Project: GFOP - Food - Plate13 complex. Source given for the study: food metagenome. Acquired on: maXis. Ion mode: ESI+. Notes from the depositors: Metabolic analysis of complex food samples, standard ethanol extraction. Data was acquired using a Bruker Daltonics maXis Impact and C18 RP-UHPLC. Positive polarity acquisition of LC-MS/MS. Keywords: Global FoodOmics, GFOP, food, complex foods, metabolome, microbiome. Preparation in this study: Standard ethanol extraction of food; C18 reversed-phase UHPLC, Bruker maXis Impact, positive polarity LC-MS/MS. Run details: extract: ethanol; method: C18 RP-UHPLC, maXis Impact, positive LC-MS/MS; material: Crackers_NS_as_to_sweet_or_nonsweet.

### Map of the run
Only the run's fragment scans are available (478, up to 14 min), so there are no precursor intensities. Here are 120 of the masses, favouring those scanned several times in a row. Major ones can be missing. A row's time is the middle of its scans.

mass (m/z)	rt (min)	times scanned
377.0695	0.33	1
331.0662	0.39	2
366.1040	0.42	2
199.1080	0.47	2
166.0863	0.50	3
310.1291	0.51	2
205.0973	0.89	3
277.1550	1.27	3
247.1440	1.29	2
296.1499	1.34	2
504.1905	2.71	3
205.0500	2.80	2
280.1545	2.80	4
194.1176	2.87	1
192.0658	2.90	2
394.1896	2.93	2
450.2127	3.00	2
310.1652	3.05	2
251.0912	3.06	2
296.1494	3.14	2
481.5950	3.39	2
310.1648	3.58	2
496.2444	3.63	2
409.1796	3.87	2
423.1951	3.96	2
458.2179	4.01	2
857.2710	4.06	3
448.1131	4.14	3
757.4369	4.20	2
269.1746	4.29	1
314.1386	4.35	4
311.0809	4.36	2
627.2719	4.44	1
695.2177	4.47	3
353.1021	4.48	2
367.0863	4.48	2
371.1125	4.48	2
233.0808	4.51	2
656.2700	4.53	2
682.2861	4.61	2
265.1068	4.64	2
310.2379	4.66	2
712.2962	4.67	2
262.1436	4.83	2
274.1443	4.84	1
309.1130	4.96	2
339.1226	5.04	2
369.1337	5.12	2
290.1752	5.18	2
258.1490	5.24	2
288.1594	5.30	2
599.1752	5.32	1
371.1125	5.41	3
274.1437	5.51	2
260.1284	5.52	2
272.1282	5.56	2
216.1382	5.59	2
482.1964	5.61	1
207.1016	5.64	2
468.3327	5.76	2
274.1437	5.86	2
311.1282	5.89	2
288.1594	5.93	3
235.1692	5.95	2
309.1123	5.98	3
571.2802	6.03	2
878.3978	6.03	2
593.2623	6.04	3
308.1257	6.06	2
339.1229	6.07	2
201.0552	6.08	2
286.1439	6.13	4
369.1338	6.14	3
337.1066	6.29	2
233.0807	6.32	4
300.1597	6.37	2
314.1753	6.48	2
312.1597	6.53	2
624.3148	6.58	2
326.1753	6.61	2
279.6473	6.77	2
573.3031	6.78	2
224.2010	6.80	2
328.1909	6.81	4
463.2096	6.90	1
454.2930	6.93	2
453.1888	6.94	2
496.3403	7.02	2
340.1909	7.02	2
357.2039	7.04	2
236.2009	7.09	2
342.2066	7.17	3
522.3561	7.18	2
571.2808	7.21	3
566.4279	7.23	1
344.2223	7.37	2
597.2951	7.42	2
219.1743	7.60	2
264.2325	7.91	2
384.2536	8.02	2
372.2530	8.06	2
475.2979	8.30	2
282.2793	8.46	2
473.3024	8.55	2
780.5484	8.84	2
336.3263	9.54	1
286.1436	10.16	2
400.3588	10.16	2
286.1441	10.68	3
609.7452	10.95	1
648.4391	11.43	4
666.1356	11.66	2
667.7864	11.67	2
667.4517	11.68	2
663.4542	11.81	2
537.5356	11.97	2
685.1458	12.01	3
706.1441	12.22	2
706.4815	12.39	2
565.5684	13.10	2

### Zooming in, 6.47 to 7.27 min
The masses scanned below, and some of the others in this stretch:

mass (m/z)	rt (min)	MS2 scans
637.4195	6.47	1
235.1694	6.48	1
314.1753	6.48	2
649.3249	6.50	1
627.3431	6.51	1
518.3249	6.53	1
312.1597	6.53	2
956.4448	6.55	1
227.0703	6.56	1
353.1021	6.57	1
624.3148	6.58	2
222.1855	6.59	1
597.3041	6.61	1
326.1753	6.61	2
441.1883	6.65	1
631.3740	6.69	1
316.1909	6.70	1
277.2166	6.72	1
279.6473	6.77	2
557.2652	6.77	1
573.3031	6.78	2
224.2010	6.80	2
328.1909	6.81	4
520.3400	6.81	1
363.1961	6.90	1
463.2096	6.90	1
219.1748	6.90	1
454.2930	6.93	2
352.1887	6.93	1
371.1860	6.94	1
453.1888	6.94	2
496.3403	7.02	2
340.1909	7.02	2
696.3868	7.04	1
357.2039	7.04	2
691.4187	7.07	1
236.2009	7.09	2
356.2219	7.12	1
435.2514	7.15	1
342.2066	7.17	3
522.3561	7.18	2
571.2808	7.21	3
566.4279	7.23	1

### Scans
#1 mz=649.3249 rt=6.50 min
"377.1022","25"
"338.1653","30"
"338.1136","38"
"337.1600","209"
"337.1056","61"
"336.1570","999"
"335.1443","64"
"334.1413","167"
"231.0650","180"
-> Tentative composition C38H46N2NaO6+. Estimated probability 0.83.
Peaks: 231.0650 C13H11O4+ | 334.1413 C19H21NNaO3+ | 336.1570 C19H23NNaO3+ | 337.1056 C18H18NaO5+

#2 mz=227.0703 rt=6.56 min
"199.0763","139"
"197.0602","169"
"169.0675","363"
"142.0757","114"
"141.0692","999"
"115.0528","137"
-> Tentative composition C14H11O3+. This spectrum alone may not be enough to confirm it. Estimated probability 0.84.
Peaks: 141.0692 C11H9+ (C3H2O3 lost) | 197.0602 C13H9O2+ (CH2O lost) | 199.0763 C13H11O2+ (CO lost)
Candidates, with the chance of each: O=C1C=CCC(C=Cc2ccc3c(c2)OCO3)O1 as [M+H-H2O]+: 0.07 | 3-(1,3-benzodioxol-5-yl)benzaldehyde, O=Cc1cccc(-c2ccc3c(c2)OCO3)c1 as [M+H]+: 0.04 | 6-phenyl-1,3-benzodioxole-5-carbaldehyde, O=Cc1cc2c(cc1-c1ccccc1)OCO2 as [M+H]+: 0.03 | 4-(1,3-benzodioxol-5-yl)benzaldehyde, O=Cc1ccc(-c2ccc3c(c2)OCO3)cc1 as [M+H]+: 0.03 | 7-(1,3-benzodioxol-5-yl)hepta-2,4,6-trienoic acid, O=C(O)C=CC=CC=Cc1ccc2c(c1)OCO2 as [M+H-H2O]+: 0.03 | something else: 0.80

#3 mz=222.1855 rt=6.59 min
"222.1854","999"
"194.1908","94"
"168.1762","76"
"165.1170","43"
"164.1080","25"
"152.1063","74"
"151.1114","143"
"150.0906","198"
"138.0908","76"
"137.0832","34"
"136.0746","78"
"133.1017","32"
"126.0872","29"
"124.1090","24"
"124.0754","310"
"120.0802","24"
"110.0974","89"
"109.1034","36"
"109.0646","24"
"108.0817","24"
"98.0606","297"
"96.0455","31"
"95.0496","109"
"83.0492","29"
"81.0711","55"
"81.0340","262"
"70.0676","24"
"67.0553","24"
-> Probably FA 10:2 amide of pyrrolidine, C14H23NO, as [M+H]+. Estimated probability 0.82.
Peaks: 81.0340 C5H5O+ (C9H19N lost) | 83.0492 C5H7O+ (C9H17N lost) | 95.0496 C6H7O+ (C8H17N lost) | 98.0606 C5H8NO+ (C9H16 lost) | 108.0817 C7H10N+ (C7H14O lost) | 109.0646 C7H9O+ (C7H15N lost) | 110.0974 C7H12N+ (C7H12O lost) | 120.0802 C8H10N+ (C6H14O lost) | 124.0754 C7H10NO+ (C7H14 lost) | 133.1017 C10H13+ (C4H11NO lost) | 137.0832 C8H11NO+• | 138.0908 C8H12NO+ (C6H12 lost) | 150.0906 C9H12NO+ (C5H12 lost) | 151.1114 C10H15O+ (C4H9N lost) | 152.1063 C9H14NO+ (C5H10 lost) | 164.1080 C10H14NO+ (C4H10 lost) | 194.1908 C13H24N+ (CO lost) | 222.1854 C14H24NO+ precursor

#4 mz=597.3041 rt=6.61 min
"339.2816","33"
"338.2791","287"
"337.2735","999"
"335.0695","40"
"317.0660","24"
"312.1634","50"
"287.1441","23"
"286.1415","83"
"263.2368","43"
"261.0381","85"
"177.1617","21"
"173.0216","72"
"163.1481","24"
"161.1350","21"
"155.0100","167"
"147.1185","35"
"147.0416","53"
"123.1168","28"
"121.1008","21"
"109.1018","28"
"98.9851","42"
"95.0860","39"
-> A weak lead: LPI 18:2, C27H49O12P, [M+H]+. Estimated probability 0.66.
Peaks: 98.9851 H4O4P+ | 155.0100 C3H8O5P+ | 173.0216 C3H10O6P+ | 261.0381 C6H14O9P+ | 263.2368 C18H31O+ | 337.2735 C21H37O3+

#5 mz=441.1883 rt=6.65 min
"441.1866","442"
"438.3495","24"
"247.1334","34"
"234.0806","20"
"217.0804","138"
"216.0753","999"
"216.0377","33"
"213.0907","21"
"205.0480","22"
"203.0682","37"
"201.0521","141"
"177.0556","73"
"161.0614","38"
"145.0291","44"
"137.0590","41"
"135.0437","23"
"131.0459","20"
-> Tentatively C=CCc1cc(OC)c(OC(C)C(O)c2cc(OC)c(OC)c(OC)c2)c(OC)c1 (C23H30O7, [M+Na]+). Estimated probability 0.62.
Peaks: 137.0590 C8H9O2+ | 145.0291 C9H5O2+ | 177.0556 C10H9O3+ | 201.0521 C10H10NaO3+ | 216.0753 C11H13NaO3+• | 441.1866 C23H30NaO7+ precursor
Candidates for C23H30O7 [M+Na]+, with the chance of each: C=CCc1cc(OC)c(OC(C)C(O)c2cc(OC)c(OC)c(OC)c2)c(OC)c1: 0.62 | something else: 0.38

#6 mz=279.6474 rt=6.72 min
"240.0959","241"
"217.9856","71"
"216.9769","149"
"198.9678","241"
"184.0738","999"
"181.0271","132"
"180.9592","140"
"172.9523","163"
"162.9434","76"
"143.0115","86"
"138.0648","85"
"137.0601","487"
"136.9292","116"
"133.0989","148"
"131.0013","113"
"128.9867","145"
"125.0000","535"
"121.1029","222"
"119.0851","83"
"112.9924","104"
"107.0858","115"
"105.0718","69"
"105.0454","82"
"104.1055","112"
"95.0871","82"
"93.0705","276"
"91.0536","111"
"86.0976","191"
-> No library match. No confident formula.

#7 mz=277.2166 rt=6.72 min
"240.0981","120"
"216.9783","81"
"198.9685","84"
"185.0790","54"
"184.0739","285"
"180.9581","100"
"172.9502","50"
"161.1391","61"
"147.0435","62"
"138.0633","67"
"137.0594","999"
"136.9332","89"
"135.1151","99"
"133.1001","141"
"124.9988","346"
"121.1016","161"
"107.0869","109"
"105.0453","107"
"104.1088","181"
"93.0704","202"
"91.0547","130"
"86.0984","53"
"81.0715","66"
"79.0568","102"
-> Ion formula C18H29O2+; adduct and structure open. Estimated probability 0.98. Class: Fatty Acyls. This scan alone may not settle the call.
Peaks: 91.0547 C7H7+ (C11H22O2 lost) | 93.0704 C7H9+ (C11H20O2 lost) | 121.1016 C9H13+ (C9H16O2 lost) | 137.0594 C8H9O2+ (C10H20 lost)

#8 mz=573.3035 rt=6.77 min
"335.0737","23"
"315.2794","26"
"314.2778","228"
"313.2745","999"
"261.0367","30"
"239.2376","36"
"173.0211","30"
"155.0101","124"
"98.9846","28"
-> Probably LPI 16:0, C25H49O12P, as [M+H]+. Estimated probability 0.90.
Peaks: 155.0101 C3H8O5P+ | 313.2745 C19H37O3+

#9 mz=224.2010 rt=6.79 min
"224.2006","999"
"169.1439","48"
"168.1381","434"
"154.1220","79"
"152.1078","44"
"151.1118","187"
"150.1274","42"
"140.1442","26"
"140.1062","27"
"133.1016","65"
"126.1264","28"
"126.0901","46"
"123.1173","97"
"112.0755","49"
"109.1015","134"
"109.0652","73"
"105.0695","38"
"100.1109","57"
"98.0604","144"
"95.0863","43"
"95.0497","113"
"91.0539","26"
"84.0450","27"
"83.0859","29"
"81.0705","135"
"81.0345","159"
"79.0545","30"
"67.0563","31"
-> Probably FA 10:2 amide of isobutylamine, C14H25NO, as [M+H]+. Estimated probability 0.77.
Peaks: 79.0545 C6H7+ (C8H19NO lost) | 81.0345 C5H5O+ (C9H21N lost) | 81.0705 C6H9+ (C8H17NO lost) | 83.0859 C6H11+ (C8H15NO lost) | 84.0450 C4H6NO+ (C10H20 lost) | 91.0539 C7H7+ | 95.0497 C6H7O+ (C8H19N lost) | 95.0863 C7H11+ (C7H15NO lost) | 98.0604 C5H8NO+ (C9H18 lost) | 105.0695 C8H9+ | 109.0652 C7H9O+ (C7H17N lost) | 109.1015 C8H13+ (C6H13NO lost) | 112.0755 C6H10NO+ (C8H16 lost) | 123.1173 C9H15+ (C5H11NO lost) | 140.1062 C8H14NO+ (C6H12 lost) | 140.1442 C9H18N+ (C5H8O lost) | 150.1274 C10H16N+ (C4H10O lost) | 151.1118 C10H15O+ (C4H11N lost) | 152.1078 C9H14NO+ (C5H12 lost) | 154.1220 C9H16NO+ (C5H10 lost) | 168.1381 C10H18NO+ (C4H8 lost) | 224.2006 C14H26NO+ precursor

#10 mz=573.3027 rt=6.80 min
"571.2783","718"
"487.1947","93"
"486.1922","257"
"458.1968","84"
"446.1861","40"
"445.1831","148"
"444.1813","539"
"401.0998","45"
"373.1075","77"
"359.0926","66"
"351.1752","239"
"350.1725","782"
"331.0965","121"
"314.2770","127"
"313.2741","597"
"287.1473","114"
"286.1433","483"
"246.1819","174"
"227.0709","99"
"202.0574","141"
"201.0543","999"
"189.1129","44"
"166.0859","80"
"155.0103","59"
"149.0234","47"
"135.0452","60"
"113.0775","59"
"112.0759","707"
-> Ion formula C25H50O12P+; adduct and structure open. This scan alone may not settle the call.

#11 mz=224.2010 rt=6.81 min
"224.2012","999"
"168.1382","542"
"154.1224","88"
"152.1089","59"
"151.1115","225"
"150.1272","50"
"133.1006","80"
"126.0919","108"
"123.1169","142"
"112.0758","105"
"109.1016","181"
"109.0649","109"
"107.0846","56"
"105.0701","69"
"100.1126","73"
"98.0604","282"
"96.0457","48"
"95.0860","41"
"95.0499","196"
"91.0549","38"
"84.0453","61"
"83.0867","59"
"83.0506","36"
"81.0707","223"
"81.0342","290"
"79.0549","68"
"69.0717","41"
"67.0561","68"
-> Probably FA 10:2 amide of isobutylamine, C14H25NO, as [M+H]+. Estimated probability 0.77.
Peaks: 79.0549 C6H7+ (C8H19NO lost) | 81.0342 C5H5O+ (C9H21N lost) | 81.0707 C6H9+ (C8H17NO lost) | 84.0453 C4H6NO+ (C10H20 lost) | 91.0549 C7H7+ | 95.0499 C6H7O+ (C8H19N lost) | 95.0860 C7H11+ (C7H15NO lost) | 98.0604 C5H8NO+ (C9H18 lost) | 100.1126 C6H14N+ (C8H12O lost) | 105.0701 C8H9+ | 109.0649 C7H9O+ (C7H17N lost) | 109.1016 C8H13+ (C6H13NO lost) | 112.0758 C6H10NO+ (C8H16 lost) | 123.1169 C9H15+ (C5H11NO lost) | 126.0919 C7H12NO+ (C7H14 lost) | 150.1272 C10H16N+ (C4H10O lost) | 151.1115 C10H15O+ (C4H11N lost) | 154.1224 C9H16NO+ (C5H10 lost) | 168.1382 C10H18NO+ (C4H8 lost) | 224.2012 C14H26NO+ precursor

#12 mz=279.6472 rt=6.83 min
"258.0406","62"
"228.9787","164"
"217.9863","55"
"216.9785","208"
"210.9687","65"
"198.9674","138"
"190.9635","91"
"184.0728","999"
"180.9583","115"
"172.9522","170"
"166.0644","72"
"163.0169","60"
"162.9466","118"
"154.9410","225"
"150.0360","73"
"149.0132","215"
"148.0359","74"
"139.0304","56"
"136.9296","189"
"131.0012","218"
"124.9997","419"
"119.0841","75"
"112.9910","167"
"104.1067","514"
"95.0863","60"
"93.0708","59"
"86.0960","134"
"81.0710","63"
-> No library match. No confident formula.

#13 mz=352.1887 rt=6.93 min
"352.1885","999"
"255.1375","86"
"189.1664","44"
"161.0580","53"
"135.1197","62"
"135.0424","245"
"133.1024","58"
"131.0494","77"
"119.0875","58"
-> Tentative composition C20H27NNaO3+. Estimated probability 0.74.
Peaks: 131.0494 C9H7O+ | 135.0424 C6H8NaO2+ | 161.0580 C8H10NaO2+ (C12H17NO lost) | 255.1375 C17H19O2+ (C3H8NNaO lost) | 352.1885 C20H27NNaO3+ precursor

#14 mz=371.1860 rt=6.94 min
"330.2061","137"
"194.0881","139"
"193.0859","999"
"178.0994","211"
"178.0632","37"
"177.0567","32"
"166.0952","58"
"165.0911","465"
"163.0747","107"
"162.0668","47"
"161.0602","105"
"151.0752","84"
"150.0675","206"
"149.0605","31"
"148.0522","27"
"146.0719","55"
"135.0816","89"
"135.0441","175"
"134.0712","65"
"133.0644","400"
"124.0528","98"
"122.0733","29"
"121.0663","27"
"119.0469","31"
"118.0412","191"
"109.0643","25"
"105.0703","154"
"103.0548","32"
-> Tentatively C=CCc1cc(OC)c(OC(C)C(O)c2ccc(OC)c(OC)c2)c(OC)c1 (C22H28O6, [M+H-H2O]+). Estimated probability 0.55.
Peaks: 105.0703 C8H9+ | 118.0412 C8H6O+• | 133.0644 C9H9O+ | 135.0441 C8H7O2+ | 150.0675 C9H10O2+• | 151.0752 C9H11O2+ | 161.0602 C10H9O2+ | 163.0747 C10H11O2+ | 165.0911 C10H13O2+ | 178.0994 C11H14O2+• | 193.0859 C11H13O3+ (C11H14O2 lost)
Candidates for C22H28O6 [M+H-H2O]+, with the chance of each: C=CCc1cc(OC)c(OC(C)C(O)c2ccc(OC)c(OC)c2)c(OC)c1: 0.55 | C=CCc1cc(OC)c(OC(C)C(OC)c2ccc(O)c(OC)c2)c(OC)c1: 0.11 | something else: 0.34

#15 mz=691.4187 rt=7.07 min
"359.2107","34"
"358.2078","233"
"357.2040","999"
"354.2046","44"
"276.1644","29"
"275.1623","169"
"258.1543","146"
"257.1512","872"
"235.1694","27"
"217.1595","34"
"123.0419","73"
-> Tentative composition C40H60NaO8+. Estimated probability 0.82. Class: Prenol lipids.
Peaks: 123.0419 C5H8NaO2+ | 257.1512 C15H22NaO2+ | 275.1623 C15H24NaO3+ | 357.2040 C20H30NaO4+

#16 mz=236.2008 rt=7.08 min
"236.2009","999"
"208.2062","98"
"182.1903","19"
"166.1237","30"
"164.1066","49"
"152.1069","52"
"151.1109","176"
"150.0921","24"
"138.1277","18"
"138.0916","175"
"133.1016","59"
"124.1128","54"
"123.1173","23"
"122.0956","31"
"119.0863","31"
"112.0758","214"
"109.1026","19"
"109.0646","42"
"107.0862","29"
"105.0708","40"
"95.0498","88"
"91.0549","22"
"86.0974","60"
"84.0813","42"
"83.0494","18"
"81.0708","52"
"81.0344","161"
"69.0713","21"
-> Probably FA 10:2 amide of piperidine, C15H25NO, as [M+H]+. Estimated probability 0.76.
Peaks: 81.0344 C5H5O+ (C10H21N lost) | 81.0708 C6H9+ (C9H17NO lost) | 83.0494 C5H7O+ (C10H19N lost) | 84.0813 C5H10N+ (C10H16O lost) | 86.0974 C5H12N+ (C10H14O lost) | 91.0549 C7H7+ (C8H19NO lost) | 95.0498 C6H7O+ (C9H19N lost) | 105.0708 C8H9+ (C7H17NO lost) | 107.0862 C8H11+ (C7H15NO lost) | 109.0646 C7H9O+ (C8H17N lost) | 112.0758 C6H10NO+ (C9H16 lost) | 119.0863 C9H11+ (C6H15NO lost) | 122.0956 C8H12N+ (C7H14O lost) | 123.1173 C9H15+ (C6H11NO lost) | 124.1128 C8H14N+ (C7H12O lost) | 133.1016 C10H13+ (C5H13NO lost) | 138.0916 C8H12NO+ (C7H14 lost) | 138.1277 C9H16N+ (C6H10O lost) | 150.0921 C9H12NO+ (C6H14 lost) | 151.1109 C10H15O+ (C5H11N lost) | 152.1069 C9H14NO+ (C6H12 lost) | 164.1066 C10H14NO+ (C5H12 lost) | 166.1237 C10H16NO+ (C5H10 lost) | 182.1903 C12H24N+ (C3H2O lost) | 208.2062 C14H26N+ (CO lost) | 236.2009 C15H26NO+ precursor

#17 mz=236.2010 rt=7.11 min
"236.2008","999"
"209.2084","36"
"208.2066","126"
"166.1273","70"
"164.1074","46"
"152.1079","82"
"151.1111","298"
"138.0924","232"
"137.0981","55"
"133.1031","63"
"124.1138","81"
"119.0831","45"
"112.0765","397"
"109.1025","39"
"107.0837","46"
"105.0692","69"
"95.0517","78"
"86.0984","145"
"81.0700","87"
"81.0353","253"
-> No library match. No confident formula. Precursor loses CO to 208.2066. By mass alone: 164.1074 C10H14NO+, 81.0700 C6H9+.

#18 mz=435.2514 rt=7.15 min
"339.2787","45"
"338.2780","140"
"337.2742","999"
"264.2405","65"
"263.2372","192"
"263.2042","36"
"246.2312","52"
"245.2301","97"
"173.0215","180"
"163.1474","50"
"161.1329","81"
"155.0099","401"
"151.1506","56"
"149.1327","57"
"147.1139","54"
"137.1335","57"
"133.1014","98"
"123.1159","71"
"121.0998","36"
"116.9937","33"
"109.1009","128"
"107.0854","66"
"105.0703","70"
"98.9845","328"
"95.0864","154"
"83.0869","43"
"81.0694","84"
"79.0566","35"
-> A weak lead: LPA 18:2, C21H39O7P, [M+H]+. Estimated probability 0.58.
Peaks: 81.0694 C6H9+ | 95.0864 C7H11+ | 98.9845 H4O4P+ | 105.0703 C8H9+ | 107.0854 C8H11+ | 109.1009 C8H13+ | 133.1014 C10H13+ | 137.1335 C10H17+ | 149.1327 C11H17+ | 155.0099 C3H8O5P+ | 161.1329 C12H17+ | 163.1474 C12H19+ | 173.0215 C3H10O6P+ | 263.2372 C18H31O+ (C3H9O6P lost) | 337.2742 C21H37O3+ (H3PO4 lost)

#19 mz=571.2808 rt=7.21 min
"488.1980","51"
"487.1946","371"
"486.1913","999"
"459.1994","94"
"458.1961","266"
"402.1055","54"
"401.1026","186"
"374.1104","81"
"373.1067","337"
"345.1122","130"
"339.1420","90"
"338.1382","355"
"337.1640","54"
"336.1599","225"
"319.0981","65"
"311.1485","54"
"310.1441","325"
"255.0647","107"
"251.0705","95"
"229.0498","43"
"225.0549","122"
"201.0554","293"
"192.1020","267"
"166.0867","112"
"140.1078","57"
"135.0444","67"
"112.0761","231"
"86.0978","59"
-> Tentatively O=C(C1C=CC(c2ccc3c(c2)OCO3)C(C=Cc2ccc3c(c2)OCO3)C1C(=O)N1CCCCC1)N1CCCCC1 or a related isomer (C34H38N2O6, [M+H]+). Estimated probability 0.51. Class: Benzodioxoles.
Peaks: 112.0761 C6H10NO+ | 135.0444 C8H7O2+ | 140.1078 C8H14NO+ | 166.0867 C9H12NO2+ | 192.1020 C11H14NO2+ | 201.0554 C12H9O3+ | 225.0549 C14H9O3+ | 229.0498 C13H9O4+ | 251.0705 C16H11O3+ | 255.0647 C15H11O4+ | 310.1441 C19H20NO3+ | 336.1599 C21H22NO3+ | 338.1382 C20H20NO4+ | 345.1122 C22H17O4+ | 373.1067 C23H17O5+ (C11H22N2O lost) | 401.1026 C24H17O6+ (C10H22N2 lost) | 458.1961 C28H28NO5+ (C6H11NO lost) | 486.1913 C29H28NO6+ (C5H11N lost)
Candidates for C34H38N2O6 [M+H]+, with the chance of each: O=C(C1C=CC(c2ccc3c(c2)OCO3)C(C=Cc2ccc3c(c2)OCO3)C1C(=O)N1CCCCC1)N1CCCCC1: 0.29 | O=C(C1C=CC(c2ccc3c(c2)OCO3)C(C(=O)N2CCCCC2)C1C=Cc1ccc2c(c1)OCO2)N1CCCCC1: 0.13 | Pipercyclobutanamide A(rel), O=C(C=CC1C(C=Cc2ccc3c(c2)OCO3)C(C(=O)N2CCCCC2)C1c1ccc2c(c1)OCO2)N1CCCCC1: 0.05 | O=C(C=CC1C(c2ccc3c(c2)OCO3)C=CC(C(=O)N2CCCCC2)C1c1ccc2c(c1)OCO2)N1CCCCC1: 0.05 | O=C(C1C(C=Cc2ccc3c(c2)OCO3)C(C=Cc2ccc3c(c2)OCO3)C1C(=O)N1CCCCC1)N1CCCCC1: 0.03 | something else: 0.45

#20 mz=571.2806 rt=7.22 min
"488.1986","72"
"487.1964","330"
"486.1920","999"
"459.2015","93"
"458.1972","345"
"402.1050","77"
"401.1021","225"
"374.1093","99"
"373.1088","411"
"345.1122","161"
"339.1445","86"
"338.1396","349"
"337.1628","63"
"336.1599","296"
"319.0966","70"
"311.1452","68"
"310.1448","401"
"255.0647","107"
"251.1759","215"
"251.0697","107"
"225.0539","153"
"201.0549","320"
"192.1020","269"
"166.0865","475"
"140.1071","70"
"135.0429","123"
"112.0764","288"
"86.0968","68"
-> Tentatively O=C(C1C=CC(c2ccc3c(c2)OCO3)C(C=Cc2ccc3c(c2)OCO3)C1C(=O)N1CCCCC1)N1CCCCC1 or a related isomer (C34H38N2O6, [M+H]+). Estimated probability 0.51. Class: Benzodioxoles.
Peaks: 86.0968 C5H12N+ | 112.0764 C6H10NO+ | 140.1071 C8H14NO+ | 166.0865 C9H12NO2+ | 192.1020 C11H14NO2+ | 201.0549 C12H9O3+ | 225.0539 C14H9O3+ | 251.0697 C16H11O3+ | 251.1759 C14H23N2O2+ | 255.0647 C15H11O4+ | 310.1448 C19H20NO3+ | 319.0966 C20H15O4+ | 336.1599 C21H22NO3+ | 338.1396 C20H20NO4+ | 345.1122 C22H17O4+ | 401.1021 C24H17O6+ (C10H22N2 lost) | 458.1972 C28H28NO5+ (C6H11NO lost) | 486.1920 C29H28NO6+ (C5H11N lost)
Candidates for C34H38N2O6 [M+H]+, with the chance of each: O=C(C1C=CC(c2ccc3c(c2)OCO3)C(C=Cc2ccc3c(c2)OCO3)C1C(=O)N1CCCCC1)N1CCCCC1: 0.29 | O=C(C1C=CC(c2ccc3c(c2)OCO3)C(C(=O)N2CCCCC2)C1C=Cc1ccc2c(c1)OCO2)N1CCCCC1: 0.13 | Pipercyclobutanamide A(rel), O=C(C=CC1C(C=Cc2ccc3c(c2)OCO3)C(C(=O)N2CCCCC2)C1c1ccc2c(c1)OCO2)N1CCCCC1: 0.05 | O=C(C=CC1C(c2ccc3c(c2)OCO3)C=CC(C(=O)N2CCCCC2)C1c1ccc2c(c1)OCO2)N1CCCCC1: 0.05 | O=C(C1C(C=Cc2ccc3c(c2)OCO3)C(C=Cc2ccc3c(c2)OCO3)C1C(=O)N1CCCCC1)N1CCCCC1: 0.03 | something else: 0.45

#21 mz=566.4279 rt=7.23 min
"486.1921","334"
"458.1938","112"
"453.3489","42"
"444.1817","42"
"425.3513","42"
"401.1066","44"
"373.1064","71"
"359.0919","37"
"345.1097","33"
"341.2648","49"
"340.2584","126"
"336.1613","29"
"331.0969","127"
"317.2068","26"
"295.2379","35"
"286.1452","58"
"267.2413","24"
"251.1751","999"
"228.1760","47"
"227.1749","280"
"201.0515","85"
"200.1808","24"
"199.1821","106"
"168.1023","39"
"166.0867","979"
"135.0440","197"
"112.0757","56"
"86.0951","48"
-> Tentative composition C30H56N5O5+. Estimated probability 0.52.
Peaks: 112.0757 C6H10NO+ | 135.0440 C8H7O2+ | 166.0867 C9H12NO2+ | 201.0515 C7H9N2O5+ | 227.1749 C12H23N2O2+ | 251.1751 C14H23N2O2+ | 453.3489 C29H45N2O2+
Candidates for C30H55N5O5 [M+H]+, with the chance of each: Cyclo-(L-Ile-Leu-Leu-Leu-Leu), CCC(C)C1NC(=O)C(CC(C)C)NC(=O)C(CC(C)C)NC(=O)C(CC(C)C)NC(=O)C(CC(C)C)NC1=O: 0.05 | Viscumamide, CCC(C)C1NC(=O)C(CC(C)C)NC(=O)C(C(C)CC)NC(=O)C(CC(C)C)NC(=O)C(CC(C)C)NC1=O: 0.05 | Clavatustide C, CCC(C)C1NC(=O)C(CC(C)C)NC(=O)C(CC(C)C)NC(=O)C(CC(C)C)NC(=O)C(C(C)CC)NC1=O: 0.04 | CC(C)CC1NC(=O)C(CC(C)C)NC(=O)C(CC(C)C)NC(=O)C(CC(C)C)NC(=O)C(CC(C)C)NC1=O: 0.04 | something else: 0.82

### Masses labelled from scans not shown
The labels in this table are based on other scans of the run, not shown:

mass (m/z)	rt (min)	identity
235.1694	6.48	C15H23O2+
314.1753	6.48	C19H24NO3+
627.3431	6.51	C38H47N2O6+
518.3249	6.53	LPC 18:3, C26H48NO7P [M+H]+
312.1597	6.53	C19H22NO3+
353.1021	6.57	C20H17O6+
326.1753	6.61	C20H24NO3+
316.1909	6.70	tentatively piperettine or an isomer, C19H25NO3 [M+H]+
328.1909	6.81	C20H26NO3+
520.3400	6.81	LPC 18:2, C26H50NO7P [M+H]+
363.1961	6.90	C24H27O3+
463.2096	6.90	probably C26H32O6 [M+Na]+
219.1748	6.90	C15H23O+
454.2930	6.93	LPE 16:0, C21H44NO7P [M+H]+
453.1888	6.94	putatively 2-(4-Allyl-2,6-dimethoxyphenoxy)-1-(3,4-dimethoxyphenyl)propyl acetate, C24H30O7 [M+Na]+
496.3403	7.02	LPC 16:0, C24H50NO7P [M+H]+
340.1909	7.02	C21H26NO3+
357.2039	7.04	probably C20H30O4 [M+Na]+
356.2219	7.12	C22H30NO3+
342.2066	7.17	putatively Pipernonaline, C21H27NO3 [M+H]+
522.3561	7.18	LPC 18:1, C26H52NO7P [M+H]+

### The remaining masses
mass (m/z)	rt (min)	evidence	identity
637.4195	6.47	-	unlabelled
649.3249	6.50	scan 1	tentatively C38H46N2NaO6+
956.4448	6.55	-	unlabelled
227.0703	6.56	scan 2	tentatively C14H11O3+
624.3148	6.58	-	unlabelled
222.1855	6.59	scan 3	likely FA 10:2 amide of pyrrolidine, C14H23NO [M+H]+
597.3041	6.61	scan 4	tentatively LPI 18:2, C27H49O12P [M+H]+
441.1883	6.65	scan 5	tentatively C=CCc1cc(OC)c(OC(C)C(O)c2cc(OC)c(OC)c(OC)c2)c(OC)c1, C23H30O7 [M+Na]+
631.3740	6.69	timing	probably [2M+H]+ of the molecule that gives 316.1909 (tentatively piperettine or an isomer)
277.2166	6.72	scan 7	probably C18H29O2+
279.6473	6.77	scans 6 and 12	unlabelled
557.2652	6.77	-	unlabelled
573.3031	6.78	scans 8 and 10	likely LPI 16:0, C25H49O12P [M+H]+
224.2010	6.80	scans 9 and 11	likely FA 10:2 amide of isobutylamine, C14H25NO [M+H]+
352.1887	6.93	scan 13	tentatively C20H27NNaO3+
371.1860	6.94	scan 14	tentatively C=CCc1cc(OC)c(OC(C)C(O)c2ccc(OC)c(OC)c2)c(OC)c1, C22H28O6 [M+H-H2O]+
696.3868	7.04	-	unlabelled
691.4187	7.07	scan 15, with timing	probably [2M+Na]+ of the molecule that gives 357.2039 (C20H30O4)
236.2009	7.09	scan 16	likely FA 10:2 amide of piperidine, C15H25NO [M+H]+
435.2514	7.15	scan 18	tentatively LPA 18:2, C21H39O7P [M+H]+
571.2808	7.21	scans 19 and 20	tentatively O=C(C1C=CC(c2ccc3c(c2)OCO3)C(C=Cc2ccc3c(c2)OCO3)C1C(=O)N1CCCCC1)N1CCCCC1 or an isomer, C34H38N2O6 [M+H]+
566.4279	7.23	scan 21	tentatively C30H56N5O5+

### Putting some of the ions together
- At 6.70 min, 2 masses probably come from one molecule, tentatively piperettine or an isomer (C19H25NO3): 316.1909 [M+H]+ and 631.3740 [2M+H]+.
- At 7.04 min, 2 masses probably come from one molecule, C20H30O4: 357.2039 [M+Na]+ and 691.4187 [2M+Na]+.